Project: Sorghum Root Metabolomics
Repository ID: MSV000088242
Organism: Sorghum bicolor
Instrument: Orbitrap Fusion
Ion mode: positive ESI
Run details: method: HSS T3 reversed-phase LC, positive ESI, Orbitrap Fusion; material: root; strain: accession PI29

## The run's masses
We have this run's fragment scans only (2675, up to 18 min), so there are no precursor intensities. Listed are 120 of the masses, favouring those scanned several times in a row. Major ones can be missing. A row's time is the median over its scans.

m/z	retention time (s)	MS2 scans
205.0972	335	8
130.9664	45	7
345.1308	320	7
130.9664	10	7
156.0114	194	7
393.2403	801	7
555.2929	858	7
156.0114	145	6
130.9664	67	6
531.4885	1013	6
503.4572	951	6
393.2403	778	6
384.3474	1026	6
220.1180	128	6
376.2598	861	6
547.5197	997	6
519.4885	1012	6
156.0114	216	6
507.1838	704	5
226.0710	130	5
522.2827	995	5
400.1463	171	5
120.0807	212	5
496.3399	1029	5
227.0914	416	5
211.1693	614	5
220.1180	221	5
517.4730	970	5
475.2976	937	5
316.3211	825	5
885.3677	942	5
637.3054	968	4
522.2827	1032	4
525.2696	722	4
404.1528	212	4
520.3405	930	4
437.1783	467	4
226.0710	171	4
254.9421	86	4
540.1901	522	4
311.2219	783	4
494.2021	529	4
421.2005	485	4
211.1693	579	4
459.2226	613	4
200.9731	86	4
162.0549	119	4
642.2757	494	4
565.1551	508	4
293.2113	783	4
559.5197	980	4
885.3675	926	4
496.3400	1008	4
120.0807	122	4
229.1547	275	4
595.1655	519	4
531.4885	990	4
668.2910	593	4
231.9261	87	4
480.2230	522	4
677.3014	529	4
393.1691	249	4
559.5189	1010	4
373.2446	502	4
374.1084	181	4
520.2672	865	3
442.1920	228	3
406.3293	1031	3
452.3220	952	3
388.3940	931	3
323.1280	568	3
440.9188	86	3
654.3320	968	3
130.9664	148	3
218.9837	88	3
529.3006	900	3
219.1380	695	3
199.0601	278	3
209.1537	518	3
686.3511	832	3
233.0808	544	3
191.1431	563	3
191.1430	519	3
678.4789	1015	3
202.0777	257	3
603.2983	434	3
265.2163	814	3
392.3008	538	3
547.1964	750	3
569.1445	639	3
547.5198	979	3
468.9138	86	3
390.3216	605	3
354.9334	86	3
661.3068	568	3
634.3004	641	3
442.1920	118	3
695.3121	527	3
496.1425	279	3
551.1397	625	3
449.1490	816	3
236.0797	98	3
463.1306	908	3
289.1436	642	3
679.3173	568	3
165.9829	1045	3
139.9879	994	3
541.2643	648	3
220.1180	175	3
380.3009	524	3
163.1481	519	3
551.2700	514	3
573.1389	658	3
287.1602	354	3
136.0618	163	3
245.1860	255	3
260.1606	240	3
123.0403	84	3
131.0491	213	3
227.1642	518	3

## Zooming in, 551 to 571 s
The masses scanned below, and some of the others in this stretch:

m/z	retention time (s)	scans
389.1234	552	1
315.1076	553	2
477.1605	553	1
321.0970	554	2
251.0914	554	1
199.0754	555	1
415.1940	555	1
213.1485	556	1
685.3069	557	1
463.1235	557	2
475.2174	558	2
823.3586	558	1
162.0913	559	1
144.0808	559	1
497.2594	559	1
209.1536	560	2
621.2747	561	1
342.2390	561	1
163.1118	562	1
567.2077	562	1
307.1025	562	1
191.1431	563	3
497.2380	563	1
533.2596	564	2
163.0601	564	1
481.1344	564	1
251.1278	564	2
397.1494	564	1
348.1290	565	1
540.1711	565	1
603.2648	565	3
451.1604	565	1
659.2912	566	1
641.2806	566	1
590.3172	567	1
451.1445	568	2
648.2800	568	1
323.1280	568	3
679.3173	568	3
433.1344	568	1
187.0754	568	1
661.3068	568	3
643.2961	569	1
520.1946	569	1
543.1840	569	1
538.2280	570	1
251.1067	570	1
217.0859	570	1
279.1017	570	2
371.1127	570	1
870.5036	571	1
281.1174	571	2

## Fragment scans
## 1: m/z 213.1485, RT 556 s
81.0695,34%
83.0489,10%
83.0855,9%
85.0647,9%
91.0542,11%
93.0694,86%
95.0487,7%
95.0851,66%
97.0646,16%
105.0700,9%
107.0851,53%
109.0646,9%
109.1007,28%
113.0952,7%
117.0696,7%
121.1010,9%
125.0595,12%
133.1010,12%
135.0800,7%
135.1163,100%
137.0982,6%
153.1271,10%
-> The ion is C12H21O3+.
Peaks:
- 153.1271 C10H17O+ loss of C2H4O2
- 135.1163 C10H15+ loss of C2H6O3
- 135.0800 C9H11O+
- 133.1010 C10H13+
- 125.0595 C7H9O2+ loss of C5H12O
- 121.1010 C9H13+ loss of C3H8O3
- 117.0696 C9H9+
- 113.0952 C7H13O+
- 109.1007 C8H13+
- 109.0646 C7H9O+
- 107.0851 C8H11+
- 105.0700 C8H9+
- 97.0646 C6H9O+
- 95.0851 C7H11+
- 95.0487 C6H7O+
- 93.0694 C7H9+
- 91.0542 C7H7+
- 85.0647 C5H9O+
- 83.0855 C6H11+
- 83.0489 C5H7O+
- 81.0695 C6H9+

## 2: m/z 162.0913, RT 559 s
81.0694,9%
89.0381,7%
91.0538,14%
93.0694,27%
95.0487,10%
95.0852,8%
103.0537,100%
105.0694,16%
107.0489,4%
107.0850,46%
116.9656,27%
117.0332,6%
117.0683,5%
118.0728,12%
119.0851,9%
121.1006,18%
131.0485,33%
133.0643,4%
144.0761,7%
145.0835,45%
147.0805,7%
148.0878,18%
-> The ion is C10H12NO+.
Peaks:
- 133.0643 C9H9O+ loss of CH3N
- 131.0485 C9H7O+ loss of CH5N
- 119.0851 C9H11+ loss of HNCO
- 117.0332 C8H5O+ loss of C2H7N
- 107.0850 C8H11+ loss of C2HNO
- 107.0489 C7H7O+ loss of C3H5N
- 105.0694 C8H9+ loss of C2H3NO
- 103.0537 C8H7+ loss of C2H5NO
- 95.0852 C7H11+ loss of C3HNO
- 95.0487 C6H7O+ loss of C4H5N
- 93.0694 C7H9+ loss of C3H3NO
- 91.0538 C7H7+ loss of C3H5NO
- 89.0381 C7H5+ loss of C3H7NO
- 81.0694 C6H9+ loss of C4H3NO

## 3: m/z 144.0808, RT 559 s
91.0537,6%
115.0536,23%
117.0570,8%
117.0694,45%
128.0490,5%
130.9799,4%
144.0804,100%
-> The ion is C10H10N+.
Peaks:
- 144.0804 C10H10N+ (precursor)
- 128.0490 C9H6N+ loss of CH4
- 117.0694 C9H9+ loss of HCN
- 117.0570 C8H7N+•
- 115.0536 C9H7+ loss of CH3N
- 91.0537 C7H7+ loss of C3H3N

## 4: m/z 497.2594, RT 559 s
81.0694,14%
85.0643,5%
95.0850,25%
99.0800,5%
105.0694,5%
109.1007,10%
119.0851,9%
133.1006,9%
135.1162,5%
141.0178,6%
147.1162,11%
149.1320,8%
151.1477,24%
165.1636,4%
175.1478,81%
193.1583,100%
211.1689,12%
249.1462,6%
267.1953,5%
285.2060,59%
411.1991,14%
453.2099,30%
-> Ion C22H41O12+, likely [M+H]+ of C22H40O12; structure open.
Peaks:
- 411.1991 C21H31O8+
- 285.2060 C16H29O4+
- 267.1953 C16H27O3+
- 211.1689 C13H23O2+
- 193.1583 C13H21O+
- 175.1478 C13H19+
- 165.1636 C12H21+
- 151.1477 C11H19+
- 149.1320 C11H17+
- 147.1162 C11H15+
- 141.0178 C6H5O4+
- 135.1162 C10H15+
- 133.1006 C10H13+
- 119.0851 C9H11+
- 109.1007 C8H13+
- 105.0694 C8H9+
- 99.0800 C6H11O+
- 95.0850 C7H11+
- 85.0643 C5H9O+
- 81.0694 C6H9+

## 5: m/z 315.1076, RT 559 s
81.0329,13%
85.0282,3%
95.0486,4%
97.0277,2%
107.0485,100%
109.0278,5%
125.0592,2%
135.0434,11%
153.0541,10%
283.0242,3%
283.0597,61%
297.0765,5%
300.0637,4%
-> Ion C14H19O8+, likely [M+H]+ of C14H18O8; structure open.
Peaks:
- 153.0541 C8H9O3+
- 135.0434 C8H7O2+
- 109.0278 C6H5O2+
- 107.0485 C7H7O+
- 81.0329 C5H5O+

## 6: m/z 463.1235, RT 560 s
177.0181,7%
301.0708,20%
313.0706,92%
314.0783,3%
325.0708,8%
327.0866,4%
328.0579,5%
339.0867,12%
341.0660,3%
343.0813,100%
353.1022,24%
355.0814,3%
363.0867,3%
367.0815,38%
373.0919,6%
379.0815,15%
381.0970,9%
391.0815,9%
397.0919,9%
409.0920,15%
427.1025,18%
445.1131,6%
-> The ion is C22H23O11+.

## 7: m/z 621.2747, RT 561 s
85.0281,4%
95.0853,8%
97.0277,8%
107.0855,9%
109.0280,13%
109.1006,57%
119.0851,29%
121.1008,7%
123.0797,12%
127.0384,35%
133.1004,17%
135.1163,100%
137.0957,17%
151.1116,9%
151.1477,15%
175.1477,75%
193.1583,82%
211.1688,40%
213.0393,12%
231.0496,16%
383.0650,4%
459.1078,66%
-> Ion C28H45O15+, likely [M+H]+ of C28H44O15; structure open.
Peaks:
- 231.0496 C9H11O7+
- 213.0393 C9H9O6+
- 211.1688 C13H23O2+
- 193.1583 C13H21O+
- 175.1477 C13H19+
- 151.1477 C11H19+
- 151.1116 C10H15O+
- 137.0957 C9H13O+
- 135.1163 C10H15+
- 133.1004 C10H13+
- 127.0384 C6H7O3+
- 123.0797 C8H11O+
- 121.1008 C9H13+
- 119.0851 C9H11+
- 109.1006 C8H13+
- 109.0280 C6H5O2+
- 107.0855 C8H11+
- 97.0277 C5H5O2+
- 95.0853 C7H11+
- 85.0281 C4H5O2+

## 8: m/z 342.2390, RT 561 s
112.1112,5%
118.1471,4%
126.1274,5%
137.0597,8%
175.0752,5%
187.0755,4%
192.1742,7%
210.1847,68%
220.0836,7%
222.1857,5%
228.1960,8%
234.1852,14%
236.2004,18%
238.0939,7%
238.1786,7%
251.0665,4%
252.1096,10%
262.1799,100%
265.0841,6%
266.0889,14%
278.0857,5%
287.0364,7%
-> Low-mass fragments fit 137.0597 C8H9O2+, 126.1274 C8H16N+. Formula candidates: C17H32N3O4+, score 0.42.

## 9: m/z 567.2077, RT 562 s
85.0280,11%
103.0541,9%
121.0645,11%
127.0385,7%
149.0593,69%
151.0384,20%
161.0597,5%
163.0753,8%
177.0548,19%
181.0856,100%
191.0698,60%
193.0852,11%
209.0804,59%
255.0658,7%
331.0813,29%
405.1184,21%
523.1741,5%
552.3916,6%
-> The ion is C27H35O13+.
Peaks:
- 209.0804 C11H13O4+
- 193.0852 C11H13O3+
- 191.0698 C11H11O3+
- 181.0856 C10H13O3+
- 177.0548 C10H9O3+
- 163.0753 C10H11O2+
- 161.0597 C10H9O2+
- 151.0384 C8H7O3+
- 149.0593 C9H9O2+
- 127.0385 C6H7O3+
- 121.0645 C8H9O+
- 103.0541 C8H7+
- 85.0280 C4H5O2+

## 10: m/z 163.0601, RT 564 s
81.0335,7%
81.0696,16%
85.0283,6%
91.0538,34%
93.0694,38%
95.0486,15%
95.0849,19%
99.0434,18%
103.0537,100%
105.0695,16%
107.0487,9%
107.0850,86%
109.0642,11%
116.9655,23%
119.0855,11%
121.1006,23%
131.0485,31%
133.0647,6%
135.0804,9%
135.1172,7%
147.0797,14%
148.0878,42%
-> Best ion formula, uncertain: C6H11O5+. Some main peaks are unassigned, so the spectrum may be mixed.

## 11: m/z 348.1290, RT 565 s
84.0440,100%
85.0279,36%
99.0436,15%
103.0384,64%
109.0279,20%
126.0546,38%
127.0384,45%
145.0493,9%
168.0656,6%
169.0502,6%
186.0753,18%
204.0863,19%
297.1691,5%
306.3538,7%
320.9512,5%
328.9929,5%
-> The ion is C14H22NO9+.
Peaks:
- 204.0863 C8H14NO5+
- 186.0753 C8H12NO4+
- 168.0656 C8H10NO3+
- 145.0493 C6H9O4+
- 127.0384 C6H7O3+
- 126.0546 C6H8NO2+
- 109.0279 C6H5O2+
- 103.0384 C4H7O3+
- 99.0436 C5H7O2+
- 85.0279 C4H5O2+
- 84.0440 C4H6NO+

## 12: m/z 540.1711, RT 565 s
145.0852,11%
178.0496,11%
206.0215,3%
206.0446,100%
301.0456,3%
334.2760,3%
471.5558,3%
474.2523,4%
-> Best ion formula, uncertain: C24H30NO13+.
Peaks:
- 206.0446 C10H8NO4+
- 178.0496 C9H8NO3+
- 145.0852 C7H13O3+

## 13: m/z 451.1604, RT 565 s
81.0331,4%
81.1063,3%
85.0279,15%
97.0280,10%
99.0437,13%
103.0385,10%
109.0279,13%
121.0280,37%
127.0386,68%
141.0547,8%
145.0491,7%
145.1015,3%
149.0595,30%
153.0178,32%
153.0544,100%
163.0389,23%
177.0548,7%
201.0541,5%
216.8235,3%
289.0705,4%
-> Low-mass fragments fit 153.0544 C8H9O3+, 145.0491 C6H9O4+, 127.0386 C6H7O3+, 109.0279 C6H5O2+, 103.0385 C4H7O3+, 99.0437 C5H7O2+, 97.0280 C5H5O2+, 85.0279 C4H5O2+.

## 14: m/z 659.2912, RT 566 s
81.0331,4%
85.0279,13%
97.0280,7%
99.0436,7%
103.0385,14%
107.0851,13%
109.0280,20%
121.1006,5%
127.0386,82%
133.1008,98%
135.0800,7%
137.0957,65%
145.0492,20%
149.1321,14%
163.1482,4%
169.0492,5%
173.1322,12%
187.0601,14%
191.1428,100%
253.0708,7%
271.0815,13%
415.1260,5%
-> Ion C31H47O15+, likely [M+H]+ of C31H46O15; structure open.
Peaks:
- 191.1428 C13H19O+
- 187.0601 C8H11O5+
- 173.1322 C13H17+
- 169.0492 C8H9O4+
- 163.1482 C12H19+
- 149.1321 C11H17+
- 145.0492 C6H9O4+
- 137.0957 C9H13O+
- 135.0800 C9H11O+
- 133.1008 C10H13+
- 127.0386 C6H7O3+
- 121.1006 C9H13+
- 109.0280 C6H5O2+
- 107.0851 C8H11+
- 103.0385 C4H7O3+
- 99.0436 C5H7O2+
- 97.0280 C5H5O2+
- 85.0279 C4H5O2+

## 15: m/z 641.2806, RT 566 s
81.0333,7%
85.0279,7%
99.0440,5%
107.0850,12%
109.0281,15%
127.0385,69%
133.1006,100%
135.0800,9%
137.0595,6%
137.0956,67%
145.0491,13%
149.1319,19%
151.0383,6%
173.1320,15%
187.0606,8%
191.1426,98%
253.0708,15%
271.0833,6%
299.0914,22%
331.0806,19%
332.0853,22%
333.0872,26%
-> The ion is C31H45O14+.
Peaks:
- 331.0806 C17H15O7+
- 253.0708 C12H13O6+
- 191.1426 C13H19O+
- 173.1320 C13H17+
- 151.0383 C8H7O3+
- 149.1319 C11H17+
- 145.0491 C6H9O4+
- 137.0956 C9H13O+
- 137.0595 C8H9O2+
- 135.0800 C9H11O+
- 133.1006 C10H13+
- 127.0385 C6H7O3+
- 109.0281 C6H5O2+
- 107.0850 C8H11+
- 99.0440 C5H7O2+
- 85.0279 C4H5O2+
- 81.0333 C5H5O+

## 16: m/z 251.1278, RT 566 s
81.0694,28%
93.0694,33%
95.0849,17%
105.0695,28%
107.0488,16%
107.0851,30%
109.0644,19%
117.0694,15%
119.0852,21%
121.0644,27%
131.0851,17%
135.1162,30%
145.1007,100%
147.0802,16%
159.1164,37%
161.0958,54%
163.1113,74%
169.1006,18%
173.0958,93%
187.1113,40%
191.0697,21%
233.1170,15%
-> The ion is C14H19O4+.
Peaks:
- 233.1170 C14H17O3+ loss of H2O
- 191.0697 C11H11O3+ loss of C3H8O
- 187.1113 C13H15O+ loss of CH2O2 + H2O
- 173.0958 C12H13O+ loss of C2H6O3
- 169.1006 C13H13+
- 163.1113 C11H15O+ loss of C3H4O3
- 161.0958 C11H13O+ loss of C3H6O3
- 159.1164 C12H15+ loss of C2H4O4
- 147.0802 C10H11O+
- 145.1007 C11H13+
- 135.1162 C10H15+
- 131.0851 C10H11+
- 121.0644 C8H9O+
- 119.0852 C9H11+
- 117.0694 C9H9+
- 109.0644 C7H9O+
- 107.0851 C8H11+
- 107.0488 C7H7O+
- 105.0695 C8H9+
- 95.0849 C7H11+
- 93.0694 C7H9+
- 81.0694 C6H9+

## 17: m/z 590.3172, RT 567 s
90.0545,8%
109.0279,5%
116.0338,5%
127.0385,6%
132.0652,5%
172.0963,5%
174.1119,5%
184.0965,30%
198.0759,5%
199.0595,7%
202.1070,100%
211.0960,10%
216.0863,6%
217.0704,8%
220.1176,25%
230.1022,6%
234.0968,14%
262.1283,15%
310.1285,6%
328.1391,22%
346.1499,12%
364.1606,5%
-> Low-mass fragments fit 127.0385 C6H7O3+, 116.0338 C4H6NO3+, 90.0545 C3H8NO2+.

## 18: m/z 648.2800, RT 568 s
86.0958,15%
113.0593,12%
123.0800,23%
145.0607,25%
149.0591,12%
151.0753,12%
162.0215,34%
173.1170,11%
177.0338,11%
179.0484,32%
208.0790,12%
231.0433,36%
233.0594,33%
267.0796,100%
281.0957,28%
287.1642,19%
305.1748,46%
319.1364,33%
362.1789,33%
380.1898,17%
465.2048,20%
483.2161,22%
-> Low-mass fragments fit 173.1170 C9H17O3+, 151.0753 C9H11O2+, 145.0607 C5H9N2O3+, 123.0800 C8H11O+, 113.0593 C6H9O2+, 86.0958 C5H12N+. Possible markers: 86.0958 (leucine or isoleucine immonium).

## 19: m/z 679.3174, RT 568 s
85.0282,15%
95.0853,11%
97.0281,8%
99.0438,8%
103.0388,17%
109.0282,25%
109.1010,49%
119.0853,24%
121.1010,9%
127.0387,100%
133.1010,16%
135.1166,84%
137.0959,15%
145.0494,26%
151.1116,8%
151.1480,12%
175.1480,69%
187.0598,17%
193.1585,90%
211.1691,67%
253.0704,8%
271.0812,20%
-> Ion C31H51O16+, likely [M+H]+ of C31H50O16; structure open.
Peaks:
- 271.0812 C12H15O7+
- 253.0704 C12H13O6+
- 211.1691 C13H23O2+
- 193.1585 C13H21O+
- 187.0598 C8H11O5+
- 175.1480 C13H19+
- 151.1480 C11H19+
- 151.1116 C10H15O+
- 145.0494 C6H9O4+
- 137.0959 C9H13O+
- 135.1166 C10H15+
- 133.1010 C10H13+
- 127.0387 C6H7O3+
- 121.1010 C9H13+
- 119.0853 C9H11+
- 109.1010 C8H13+
- 109.0282 C6H5O2+
- 103.0388 C4H7O3+
- 99.0438 C5H7O2+
- 97.0281 C5H5O2+
- 95.0853 C7H11+
- 85.0282 C4H5O2+

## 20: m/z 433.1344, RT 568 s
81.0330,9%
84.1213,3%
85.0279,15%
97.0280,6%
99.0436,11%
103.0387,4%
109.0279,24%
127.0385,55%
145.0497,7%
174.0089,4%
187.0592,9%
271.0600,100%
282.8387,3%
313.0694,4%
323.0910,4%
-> Likely Licoagroside B, Cc1occc(=O)c1OC1OC(COC(=O)CC(C)(O)CC(=O)O)C(O)C(O)C1O or a close isomer (C18H24O12, [M+H]+).
Peaks:
- 313.0694 C17H13O6+
- 271.0600 C15H11O5+
- 187.0592 C8H11O5+
- 145.0497 C6H9O4+
- 127.0385 C6H7O3+
- 109.0279 C6H5O2+
- 99.0436 C5H7O2+
- 97.0280 C5H5O2+
- 85.0279 C4H5O2+
- 81.0330 C5H5O+
Ranked candidates for C18H24O12 [M+H]+:
- Licoagroside B, Cc1occc(=O)c1OC1OC(COC(=O)CC(C)(O)CC(=O)O)C(O)C(O)C1O: 0.40
- something else: 0.60

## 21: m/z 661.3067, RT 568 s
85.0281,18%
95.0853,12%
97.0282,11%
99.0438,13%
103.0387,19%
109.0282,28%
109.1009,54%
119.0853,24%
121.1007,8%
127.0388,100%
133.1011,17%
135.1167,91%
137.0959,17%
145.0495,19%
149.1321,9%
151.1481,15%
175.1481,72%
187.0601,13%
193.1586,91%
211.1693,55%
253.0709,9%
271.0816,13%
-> Comes out with scan 19, and together they fit one molecule, C31H50O16, as [M+H]+ there and [M+H-H2O]+ here. So this ion is probably C31H49O15+.
Peaks:
- 211.1693 C13H23O2+
- 193.1586 C13H21O+
- 187.0601 C8H11O5+
- 175.1481 C13H19+
- 151.1481 C11H19+
- 149.1321 C11H17+
- 145.0495 C6H9O4+
- 137.0959 C9H13O+
- 135.1167 C10H15+
- 133.1011 C10H13+
- 127.0388 C6H7O3+
- 121.1007 C9H13+
- 119.0853 C9H11+
- 109.1009 C8H13+
- 109.0282 C6H5O2+
- 103.0387 C4H7O3+
- 99.0438 C5H7O2+
- 97.0282 C5H5O2+
- 95.0853 C7H11+
- 85.0281 C4H5O2+

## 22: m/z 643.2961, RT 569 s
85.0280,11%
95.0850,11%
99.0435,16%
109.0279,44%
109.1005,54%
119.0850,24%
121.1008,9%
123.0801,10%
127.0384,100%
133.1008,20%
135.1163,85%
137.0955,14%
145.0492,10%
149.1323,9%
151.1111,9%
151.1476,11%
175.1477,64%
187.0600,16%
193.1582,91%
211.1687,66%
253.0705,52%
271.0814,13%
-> Appears at about the same time as scan 19, and together they fit one molecule, C31H50O16, as [M+H]+ there and [M+H-2H2O]+ here. The ion is then C31H47O14+.
Peaks:
- 253.0705 C12H13O6+
- 211.1687 C13H23O2+
- 193.1582 C13H21O+
- 187.0600 C8H11O5+
- 175.1477 C13H19+
- 151.1476 C11H19+
- 151.1111 C10H15O+
- 149.1323 C11H17+
- 145.0492 C6H9O4+
- 137.0955 C9H13O+
- 135.1163 C10H15+
- 133.1008 C10H13+
- 127.0384 C6H7O3+
- 123.0801 C8H11O+
- 121.1008 C9H13+
- 119.0850 C9H11+
- 109.1005 C8H13+
- 109.0279 C6H5O2+
- 99.0435 C5H7O2+
- 95.0850 C7H11+
- 85.0280 C4H5O2+

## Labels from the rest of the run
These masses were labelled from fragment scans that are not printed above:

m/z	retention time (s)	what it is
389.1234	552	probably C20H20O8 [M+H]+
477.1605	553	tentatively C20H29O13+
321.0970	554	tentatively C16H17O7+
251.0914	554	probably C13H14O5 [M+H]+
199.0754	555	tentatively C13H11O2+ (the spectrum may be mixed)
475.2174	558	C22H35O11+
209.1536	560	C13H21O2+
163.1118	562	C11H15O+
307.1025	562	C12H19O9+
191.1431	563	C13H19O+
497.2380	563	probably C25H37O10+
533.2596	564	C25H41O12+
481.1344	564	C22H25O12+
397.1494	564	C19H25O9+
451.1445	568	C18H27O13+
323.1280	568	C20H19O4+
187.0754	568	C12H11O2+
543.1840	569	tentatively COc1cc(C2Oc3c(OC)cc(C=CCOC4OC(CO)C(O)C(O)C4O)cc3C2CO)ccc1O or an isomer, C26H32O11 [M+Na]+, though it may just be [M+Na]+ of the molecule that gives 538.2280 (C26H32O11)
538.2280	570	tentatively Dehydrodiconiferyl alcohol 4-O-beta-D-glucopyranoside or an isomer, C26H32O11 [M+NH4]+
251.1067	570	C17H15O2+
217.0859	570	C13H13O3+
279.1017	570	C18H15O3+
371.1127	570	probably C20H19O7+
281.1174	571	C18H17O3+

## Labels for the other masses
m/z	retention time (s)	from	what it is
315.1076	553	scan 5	probably C14H18O8 [M+H]+
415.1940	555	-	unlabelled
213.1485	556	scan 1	C12H21O3+
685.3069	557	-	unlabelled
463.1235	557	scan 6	probably C22H23O11+
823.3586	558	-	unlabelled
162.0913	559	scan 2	C10H12NO+
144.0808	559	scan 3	C10H10N+
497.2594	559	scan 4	probably C22H40O12 [M+H]+
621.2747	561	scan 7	probably C28H44O15 [M+H]+
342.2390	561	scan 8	unlabelled
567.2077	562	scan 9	C27H35O13+
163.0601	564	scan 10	tentatively C6H11O5+ (the spectrum may be mixed)
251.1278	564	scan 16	C14H19O4+
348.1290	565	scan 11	C14H22NO9+
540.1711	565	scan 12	tentatively C24H30NO13+
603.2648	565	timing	probably [M+H-H2O]+ of the molecule that gives 621.2747 (C28H44O15)
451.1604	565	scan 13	unlabelled
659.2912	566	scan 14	probably C31H46O15 [M+H]+
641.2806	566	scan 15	C31H45O14+
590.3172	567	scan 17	unlabelled
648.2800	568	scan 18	unlabelled
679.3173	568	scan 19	probably C31H50O16 [M+H]+
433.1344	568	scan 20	likely Licoagroside B or an isomer, C18H24O12 [M+H]+
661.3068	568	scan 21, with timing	probably [M+H-H2O]+ of the molecule that gives 679.3173 (C31H50O16)
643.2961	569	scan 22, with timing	probably [M+H-2H2O]+ of the molecule that gives 679.3173 (C31H50O16)
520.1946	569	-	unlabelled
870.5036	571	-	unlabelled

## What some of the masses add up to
- At 561 s, 2 masses probably come from one molecule, C28H44O15: 621.2747 [M+H]+ and 603.2648 [M+H-H2O]+.
- At 568 s, 3 masses probably come from one molecule, C31H50O16: 679.3173 [M+H]+, 661.3068 [M+H-H2O]+ and 643.2961 [M+H-2H2O]+.